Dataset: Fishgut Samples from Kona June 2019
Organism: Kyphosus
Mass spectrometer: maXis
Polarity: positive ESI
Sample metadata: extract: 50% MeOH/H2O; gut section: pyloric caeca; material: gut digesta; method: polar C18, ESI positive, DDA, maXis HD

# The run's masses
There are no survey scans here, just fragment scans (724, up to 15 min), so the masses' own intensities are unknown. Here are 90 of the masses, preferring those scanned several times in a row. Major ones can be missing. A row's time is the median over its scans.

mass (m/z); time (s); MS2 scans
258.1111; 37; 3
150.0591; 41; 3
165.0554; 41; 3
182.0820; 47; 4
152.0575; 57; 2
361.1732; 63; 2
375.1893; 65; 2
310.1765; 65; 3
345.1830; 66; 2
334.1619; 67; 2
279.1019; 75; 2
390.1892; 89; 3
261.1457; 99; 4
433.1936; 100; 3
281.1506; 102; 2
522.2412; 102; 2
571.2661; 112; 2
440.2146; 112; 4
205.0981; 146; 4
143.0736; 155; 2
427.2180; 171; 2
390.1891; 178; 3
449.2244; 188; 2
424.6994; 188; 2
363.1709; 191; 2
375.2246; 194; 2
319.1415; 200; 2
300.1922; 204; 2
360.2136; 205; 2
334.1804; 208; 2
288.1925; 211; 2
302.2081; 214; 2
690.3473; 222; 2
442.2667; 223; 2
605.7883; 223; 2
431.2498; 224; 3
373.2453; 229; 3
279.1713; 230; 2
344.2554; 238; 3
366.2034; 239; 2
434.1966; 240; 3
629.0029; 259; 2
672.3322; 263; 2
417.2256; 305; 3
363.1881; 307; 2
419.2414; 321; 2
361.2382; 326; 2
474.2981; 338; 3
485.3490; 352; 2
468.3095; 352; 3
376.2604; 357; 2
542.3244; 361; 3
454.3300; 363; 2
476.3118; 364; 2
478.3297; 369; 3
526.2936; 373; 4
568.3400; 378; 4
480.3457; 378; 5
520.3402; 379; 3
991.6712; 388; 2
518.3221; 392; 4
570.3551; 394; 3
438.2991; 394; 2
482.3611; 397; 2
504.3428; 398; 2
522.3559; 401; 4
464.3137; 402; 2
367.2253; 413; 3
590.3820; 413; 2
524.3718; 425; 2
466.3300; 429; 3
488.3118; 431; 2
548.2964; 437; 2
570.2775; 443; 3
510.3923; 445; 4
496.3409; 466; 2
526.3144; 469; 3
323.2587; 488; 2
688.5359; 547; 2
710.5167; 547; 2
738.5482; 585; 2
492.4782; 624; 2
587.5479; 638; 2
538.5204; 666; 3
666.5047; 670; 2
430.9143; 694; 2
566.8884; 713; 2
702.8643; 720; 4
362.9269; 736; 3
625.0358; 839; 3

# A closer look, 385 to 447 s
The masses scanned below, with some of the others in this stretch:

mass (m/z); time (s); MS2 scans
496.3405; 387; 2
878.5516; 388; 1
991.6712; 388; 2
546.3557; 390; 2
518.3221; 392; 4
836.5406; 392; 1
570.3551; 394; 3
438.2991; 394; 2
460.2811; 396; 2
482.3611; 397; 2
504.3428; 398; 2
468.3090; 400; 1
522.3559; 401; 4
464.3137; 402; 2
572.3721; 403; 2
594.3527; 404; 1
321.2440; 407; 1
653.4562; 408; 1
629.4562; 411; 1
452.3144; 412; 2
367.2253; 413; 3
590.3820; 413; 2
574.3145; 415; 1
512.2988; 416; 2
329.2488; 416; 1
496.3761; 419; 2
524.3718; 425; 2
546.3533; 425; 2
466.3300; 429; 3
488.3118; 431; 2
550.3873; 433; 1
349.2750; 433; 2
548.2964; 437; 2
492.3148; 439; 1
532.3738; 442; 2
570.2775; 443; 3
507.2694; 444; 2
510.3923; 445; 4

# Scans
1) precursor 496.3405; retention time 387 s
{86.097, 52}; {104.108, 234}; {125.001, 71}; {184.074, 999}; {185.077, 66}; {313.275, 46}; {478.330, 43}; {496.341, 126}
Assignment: Lipid: LPC 16:0 (C24H50NO7P, [M+H]+).
Peaks:
  86.097 C5H12N+
  104.108 C5H14NO+
  125.001 C2H6O4P+
  184.074 C5H15NO4P+
  313.275 C19H37O3+ (C5H14NO4P lost)
  478.330 C24H49NO6P+ (H2O lost)
  496.341 C24H51NO7P+ (precursor)

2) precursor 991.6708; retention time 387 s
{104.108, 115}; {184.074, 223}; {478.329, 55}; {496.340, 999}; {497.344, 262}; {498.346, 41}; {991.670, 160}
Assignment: Appears at about the same time as scan 1, and the two masses fit one molecule, C24H50NO7P, as [M+H]+ there and [2M+H]+ here. That would make the ion C48H101N2O14P2+.
Peaks:
  104.108 C5H14NO+
  184.074 C5H15NO4P+
  991.670 C48H101N2O14P2+ (precursor)

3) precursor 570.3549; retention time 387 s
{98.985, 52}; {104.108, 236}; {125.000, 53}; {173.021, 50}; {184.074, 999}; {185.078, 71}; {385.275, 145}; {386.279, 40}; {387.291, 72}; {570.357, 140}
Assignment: Level 3: LPC 22:5 | C30H52NO7P | [M+H]+.
Peaks:
  98.985 H4O4P+
  104.108 C5H14NO+
  125.000 C2H6O4P+
  173.021 C3H10O6P+
  184.074 C5H15NO4P+
  387.291 C25H39O3+ (C5H14NO4P lost)
  570.357 C30H53NO7P+ (precursor)

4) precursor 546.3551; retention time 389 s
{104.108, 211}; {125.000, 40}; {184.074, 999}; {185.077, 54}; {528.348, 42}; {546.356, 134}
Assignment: Lipid: LPC 20:3 (C28H52NO7P, [M+H]+). The chain is known only by its carbons and double bonds.
Peaks:
  104.108 C5H14NO+
  125.000 C2H6O4P+
  184.074 C5H15NO4P+
  528.348 C28H51NO6P+ (H2O lost)
  546.356 C28H53NO7P+ (precursor)

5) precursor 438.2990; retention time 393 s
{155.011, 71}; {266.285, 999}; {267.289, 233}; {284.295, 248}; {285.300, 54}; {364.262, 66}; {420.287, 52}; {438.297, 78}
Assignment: C21H44NO6P, seen as [M+H]+: LPE O-16:1.
Peaks:
  155.011 C3H8O5P+
  266.285 C18H36N+ (C3H9O6P lost)
  284.295 C18H38NO+ (C3H7O5P lost)
  364.262 C18H39NO4P+ (C3H6O2 lost)
  420.287 C21H43NO5P+ (H2O lost)
  438.297 C21H45NO6P+ (precursor)

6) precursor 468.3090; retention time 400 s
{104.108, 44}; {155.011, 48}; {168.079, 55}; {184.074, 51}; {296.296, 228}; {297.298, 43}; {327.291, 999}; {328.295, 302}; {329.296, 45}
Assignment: Ion formula C22H47NO7P+; adduct and structure open. (p = 1.00). Likely class: Glycerophospholipids.
Peaks:
  104.108 C5H14NO+
  155.011 C3H8O5P+
  168.079 C5H15NO3P+
  184.074 C5H15NO4P+
  296.296 C19H38NO+ (C3H9O6P lost)
  327.291 C20H39O3+ (C2H8NO4P lost)

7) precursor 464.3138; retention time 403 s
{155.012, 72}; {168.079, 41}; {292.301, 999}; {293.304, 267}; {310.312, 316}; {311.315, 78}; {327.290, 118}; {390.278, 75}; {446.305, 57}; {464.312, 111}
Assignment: Likely formula C23H46NO6P ([M+H]+, ion C23H47NO6P+). (p = 0.98). Likely class: Glycerophospholipids.
Peaks:
  155.012 C3H8O5P+
  168.079 C5H15NO3P+
  292.301 C20H38N+ (C3H9O6P lost)
  310.312 C20H40NO+ (C3H7O5P lost)
  327.290 C20H39O3+ (C3H8NO3P lost)
  390.278 C20H41NO4P+ (C3H6O2 lost)
  446.305 C23H45NO5P+ (H2O lost)
  464.312 C23H47NO6P+ (precursor)
Candidates for C23H46NO6P [M+H]+, with the chance of each:
  0.14 CCCCCC=CCC=CCCCCCCCCNCCOP(=O)(O)OCC(O)CO (in silico)
  0.86 something else

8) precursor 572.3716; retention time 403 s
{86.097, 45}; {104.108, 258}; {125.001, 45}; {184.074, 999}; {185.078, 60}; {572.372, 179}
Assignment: lysophosphatidylcholine; LPC 22:4; C30H54NO7P; [M+H]+.
Peaks:
  86.097 C5H12N+
  104.108 C5H14NO+
  125.001 C2H6O4P+
  184.074 C5H15NO4P+
  572.372 C30H55NO7P+ (precursor)

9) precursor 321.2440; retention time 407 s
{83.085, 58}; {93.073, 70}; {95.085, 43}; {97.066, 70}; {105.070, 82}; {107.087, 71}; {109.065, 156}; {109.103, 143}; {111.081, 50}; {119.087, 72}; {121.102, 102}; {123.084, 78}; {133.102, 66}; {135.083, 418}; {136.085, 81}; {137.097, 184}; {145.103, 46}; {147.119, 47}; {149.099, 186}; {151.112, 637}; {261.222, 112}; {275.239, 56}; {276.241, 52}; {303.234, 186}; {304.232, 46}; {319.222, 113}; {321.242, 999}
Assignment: Ion formula C20H33O3+; adduct and structure open. (p = 1.00).
Peaks:
  83.085 C6H11+
  95.085 C7H11+
  97.066 C6H9O+
  105.070 C8H9+
  107.087 C8H11+
  109.065 C7H9O+
  109.103 C8H13+
  111.081 C7H11O+
  119.087 C9H11+
  121.102 C9H13+
  133.102 C10H13+ (C10H20O3 lost)
  137.097 C9H13O+ (C11H20O2 lost)
  145.103 C11H13+ (C9H20O3 lost)
  151.112 C10H15O+ (C10H18O2 lost)
  261.222 C18H29O+ (C2H4O2 lost)
  275.239 C19H31O+ (CH2O2 lost)
  303.234 C20H31O2+ (H2O lost)
  321.242 C20H33O3+ (precursor)
Candidates for C20H32O3 [M+H]+, with the chance of each:
  0.26 12,15-Epoxy-13,14-dimethyloctadeca-12,14,16-trienoic acid, CC=Cc1oc(CCCCCCCCCCC(=O)O)c(C)c1C
  0.07 6-Oxocativic acid, CC1=CC(=O)C2C(C)(C)CCCC2(C)C1CCC(C)CC(=O)O
  0.67 something else

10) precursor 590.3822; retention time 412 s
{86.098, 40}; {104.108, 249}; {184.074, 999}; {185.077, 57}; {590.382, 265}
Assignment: Likely formula C30H56NO8P ([M+H]+, ion C30H57NO8P+). (p = 0.98). Likely class: Glycerophospholipids.
Peaks:
  86.098 C5H12N+
  104.108 C5H14NO+
  184.074 C5H15NO4P+
  590.382 C30H57NO8P+ (precursor)
Candidates for C30H56NO8P [M+H]+, with the chance of each:
  0.13 CCCCCc1oc(CCCCCCCCCCC(=O)OCC(O)COP(=O)([O-])OCC[N+](C)(C)C)c(C)c1C (in silico)
  0.07 CCCCCc1oc(CCCCCCCCCCC(=O)OC(CO)COP(=O)([O-])OCC[N+](C)(C)C)c(C)c1C (in silico)
  0.80 something else

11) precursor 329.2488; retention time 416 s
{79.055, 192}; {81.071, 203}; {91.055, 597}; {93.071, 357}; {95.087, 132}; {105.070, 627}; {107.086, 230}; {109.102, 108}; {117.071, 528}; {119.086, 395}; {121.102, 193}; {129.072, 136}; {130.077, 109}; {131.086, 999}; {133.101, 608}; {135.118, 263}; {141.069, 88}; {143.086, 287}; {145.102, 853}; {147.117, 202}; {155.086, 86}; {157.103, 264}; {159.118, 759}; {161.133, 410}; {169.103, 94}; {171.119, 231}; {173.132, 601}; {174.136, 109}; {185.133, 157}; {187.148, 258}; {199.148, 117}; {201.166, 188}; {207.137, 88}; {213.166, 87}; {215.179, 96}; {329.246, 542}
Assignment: Level 3: C22H32O2 | [M+H]+ | FA 22:6 or isomer. The chain is known only by its carbons and double bonds.
Peaks:
  79.055 C6H7+
  81.071 C6H9+
  91.055 C7H7+
  93.071 C7H9+
  95.087 C7H11+
  105.070 C8H9+
  107.086 C8H11+
  109.102 C8H13+
  117.071 C9H9+
  119.086 C9H11+
  121.102 C9H13+
  131.086 C10H11+ (C12H22O2 lost)
  133.101 C10H13+ (C12H20O2 lost)
  135.118 C10H15+ (C12H18O2 lost)
  143.086 C11H11+ (C11H22O2 lost)
  145.102 C11H13+ (C11H20O2 lost)
  147.117 C11H15+ (C11H18O2 lost)
  157.103 C12H13+ (C10H20O2 lost)
  159.118 C12H15+ (C10H18O2 lost)
  161.133 C12H17+ (C10H16O2 lost)
  169.103 C13H13+ (C9H20O2 lost)
  171.119 C13H15+ (C9H18O2 lost)
  185.133 C14H17+ (C8H16O2 lost)
  187.148 C14H19+ (C8H14O2 lost)
  199.148 C15H19+ (C7H14O2 lost)
  201.166 C15H21+ (C7H12O2 lost)
  329.246 C22H33O2+ (precursor)

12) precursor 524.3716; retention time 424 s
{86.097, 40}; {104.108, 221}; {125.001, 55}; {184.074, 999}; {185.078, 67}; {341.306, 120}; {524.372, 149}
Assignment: lysophosphatidylcholine; LPC 18:0; C26H54NO7P; [M+H]+. Branching and the place of the chain on the backbone are not determined.
Peaks:
  86.097 C5H12N+
  104.108 C5H14NO+
  125.001 C2H6O4P+
  184.074 C5H15NO4P+
  341.306 C21H41O3+ (C5H14NO4P lost)
  524.372 C26H55NO7P+ (precursor)

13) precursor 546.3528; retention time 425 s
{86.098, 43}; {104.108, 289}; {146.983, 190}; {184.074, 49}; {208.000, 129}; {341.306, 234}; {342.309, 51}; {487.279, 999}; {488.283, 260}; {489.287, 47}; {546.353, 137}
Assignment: Appears at about the same time as scan 12, and together they fit one molecule, C26H54NO7P, as [M+H]+ there and [M+Na]+ here. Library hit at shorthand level: LPC 18:0 | C26H54NO7P | [M+Na]+.
Peaks:
  86.098 C5H12N+
  104.108 C5H14NO+
  146.983 C2H5NaO4P+
  341.306 C21H41O3+
  487.279 C23H45NaO7P+ (C3H9N lost)
  546.353 C26H54NNaO7P+ (precursor)

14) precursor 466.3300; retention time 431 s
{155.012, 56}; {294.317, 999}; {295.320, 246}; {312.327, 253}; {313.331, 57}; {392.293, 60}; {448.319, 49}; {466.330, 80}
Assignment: Likely formula C23H48NO6P ([M+H]+, ion C23H49NO6P+). (p = 0.98).
Peaks:
  155.012 C3H8O5P+
  294.317 C20H40N+ (C3H9O6P lost)
  312.327 C20H42NO+ (C3H7O5P lost)
  392.293 C20H43NO4P+ (C3H6O2 lost)
  448.319 C23H47NO5P+ (H2O lost)
  466.330 C23H49NO6P+ (precursor)
Candidates for C23H48NO6P [M+H]+, with the chance of each:
  0.09 CCCCCCCCC=CCCCCCCCCNCCOP(=O)(O)OCC(O)CO (in silico)
  0.91 something else

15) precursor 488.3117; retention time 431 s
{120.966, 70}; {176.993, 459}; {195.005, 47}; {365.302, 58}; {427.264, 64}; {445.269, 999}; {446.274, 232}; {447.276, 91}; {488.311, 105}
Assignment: Elutes with scan 14, and the two masses fit one molecule, C23H48NO6P, as [M+H]+ there and [M+Na]+ here. Probably LPE O-18:1, C23H48NO6P, as [M+Na]+. (p = 0.72).
Peaks:
  176.993 C3H7NaO5P+
  195.005 C3H9NaO6P+
  365.302 C21H42NaO3+ (C2H6NO3P lost)
  427.264 C21H41NaO5P+ (C2H7NO lost)
  445.269 C21H43NaO6P+ (C2H5N lost)
  488.311 C23H48NNaO6P+ (precursor)

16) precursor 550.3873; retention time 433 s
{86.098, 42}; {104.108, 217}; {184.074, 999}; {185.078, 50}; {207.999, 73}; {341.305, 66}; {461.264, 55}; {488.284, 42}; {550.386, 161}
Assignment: Fragments are those of a lysophosphatidylcholine. Mass fits LPC 20:1, C28H56NO7P, as [M+H]+.
Peaks:
  86.098 C5H12N+
  104.108 C5H14NO+
  184.074 C5H15NO4P+
  341.305 C21H41O3+
  550.386 C28H57NO7P+ (precursor)

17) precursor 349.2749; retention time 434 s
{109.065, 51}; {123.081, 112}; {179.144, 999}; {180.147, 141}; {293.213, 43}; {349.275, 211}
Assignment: Ion formula C22H37O3+; adduct and structure open. (p = 1.00).
Peaks:
  109.065 C7H9O+
  123.081 C8H11O+
  179.144 C12H19O+ (C10H18O2 lost)
  293.213 C18H29O3+ (C4H8 lost)
  349.275 C22H37O3+ (precursor)

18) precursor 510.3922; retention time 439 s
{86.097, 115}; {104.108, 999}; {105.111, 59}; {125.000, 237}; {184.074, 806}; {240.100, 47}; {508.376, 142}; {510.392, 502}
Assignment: C26H56NO6P, seen as [M+H]+: LPC O-18:0.
Peaks:
  86.097 C5H12N+
  104.108 C5H14NO+
  125.000 C2H6O4P+
  184.074 C5H15NO4P+
  510.392 C26H57NO6P+ (precursor)

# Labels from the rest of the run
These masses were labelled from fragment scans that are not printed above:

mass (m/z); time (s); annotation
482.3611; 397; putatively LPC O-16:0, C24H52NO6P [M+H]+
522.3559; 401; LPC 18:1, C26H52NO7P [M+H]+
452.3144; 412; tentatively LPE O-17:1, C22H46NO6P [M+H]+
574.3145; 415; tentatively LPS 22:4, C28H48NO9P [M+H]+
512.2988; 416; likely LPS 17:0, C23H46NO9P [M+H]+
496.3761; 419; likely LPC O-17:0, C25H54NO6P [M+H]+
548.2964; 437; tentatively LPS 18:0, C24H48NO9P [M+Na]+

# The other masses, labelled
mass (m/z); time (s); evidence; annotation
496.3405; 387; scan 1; LPC 16:0, C24H50NO7P [M+H]+
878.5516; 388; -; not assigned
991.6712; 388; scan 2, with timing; probably [2M+H]+ of the molecule that gives 496.3405 (LPC 16:0)
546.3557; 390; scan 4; LPC 20:3, C28H52NO7P [M+H]+
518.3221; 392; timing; probably [M+Na]+ of the molecule that gives 496.3405 (LPC 16:0)
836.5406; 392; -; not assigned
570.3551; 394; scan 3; LPC 22:5, C30H52NO7P [M+H]+
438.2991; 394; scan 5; putatively LPE O-16:1, C21H44NO6P [M+H]+
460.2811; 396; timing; probably [M+Na]+ of the molecule that gives 438.2991 (putatively LPE O-16:1)
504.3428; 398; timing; probably [M+Na]+ of the molecule that gives 482.3611 (putatively LPC O-16:0)
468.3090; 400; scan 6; C22H47NO7P+
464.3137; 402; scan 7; probably C23H46NO6P [M+H]+
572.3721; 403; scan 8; LPC 22:4, C30H54NO7P [M+H]+
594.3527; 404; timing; probably [M+Na]+ of the molecule that gives 572.3721 (LPC 22:4)
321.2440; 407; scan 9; C20H33O3+
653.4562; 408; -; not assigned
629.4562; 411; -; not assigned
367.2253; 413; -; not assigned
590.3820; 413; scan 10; probably C30H56NO8P [M+H]+
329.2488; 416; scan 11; tentatively FA 22:6 or an isomer, C22H32O2 [M+H]+
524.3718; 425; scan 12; LPC 18:0, C26H54NO7P [M+H]+
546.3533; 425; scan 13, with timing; probably [M+Na]+ of the molecule that gives 524.3718 (LPC 18:0)
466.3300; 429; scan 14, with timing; probably [M+H]+ of the molecule that gives 488.3118 (likely LPE O-18:1)
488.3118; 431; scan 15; likely LPE O-18:1, C23H48NO6P [M+Na]+
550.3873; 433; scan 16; LPC 20:1, C28H56NO7P [M+H]+
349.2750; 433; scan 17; C22H37O3+
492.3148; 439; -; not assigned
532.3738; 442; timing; probably [M+Na]+ of the molecule that gives 510.3923 (putatively LPC O-18:0)
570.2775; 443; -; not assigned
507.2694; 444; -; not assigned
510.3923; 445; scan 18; putatively LPC O-18:0, C26H56NO6P [M+H]+

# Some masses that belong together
- At 387 s, 3 masses probably come from one molecule, LPC 16:0 (C24H50NO7P): 496.3405 [M+H]+, 518.3221 [M+Na]+ and 991.6712 [2M+H]+.
- At 394 s, 2 masses probably come from one molecule, putatively LPE O-16:1 (C21H44NO6P): 438.2991 [M+H]+ and 460.2811 [M+Na]+.
- At 397 s, 2 masses probably come from one molecule, putatively LPC O-16:0 (C24H52NO6P): 482.3611 [M+H]+ and 504.3428 [M+Na]+.
- At 403 s, 2 masses probably come from one molecule, LPC 22:4 (C30H54NO7P): 572.3721 [M+H]+ and 594.3527 [M+Na]+.
- At 425 s, 2 masses probably come from one molecule, LPC 18:0 (C26H54NO7P): 524.3718 [M+H]+ and 546.3533 [M+Na]+.
- At 431 s, 2 masses probably come from one molecule, likely LPE O-18:1 (C23H48NO6P): 488.3118 [M+Na]+ and 466.3300 [M+H]+.
- At 445 s, 2 masses probably come from one molecule, putatively LPC O-18:0 (C26H56NO6P): 510.3923 [M+H]+ and 532.3738 [M+Na]+.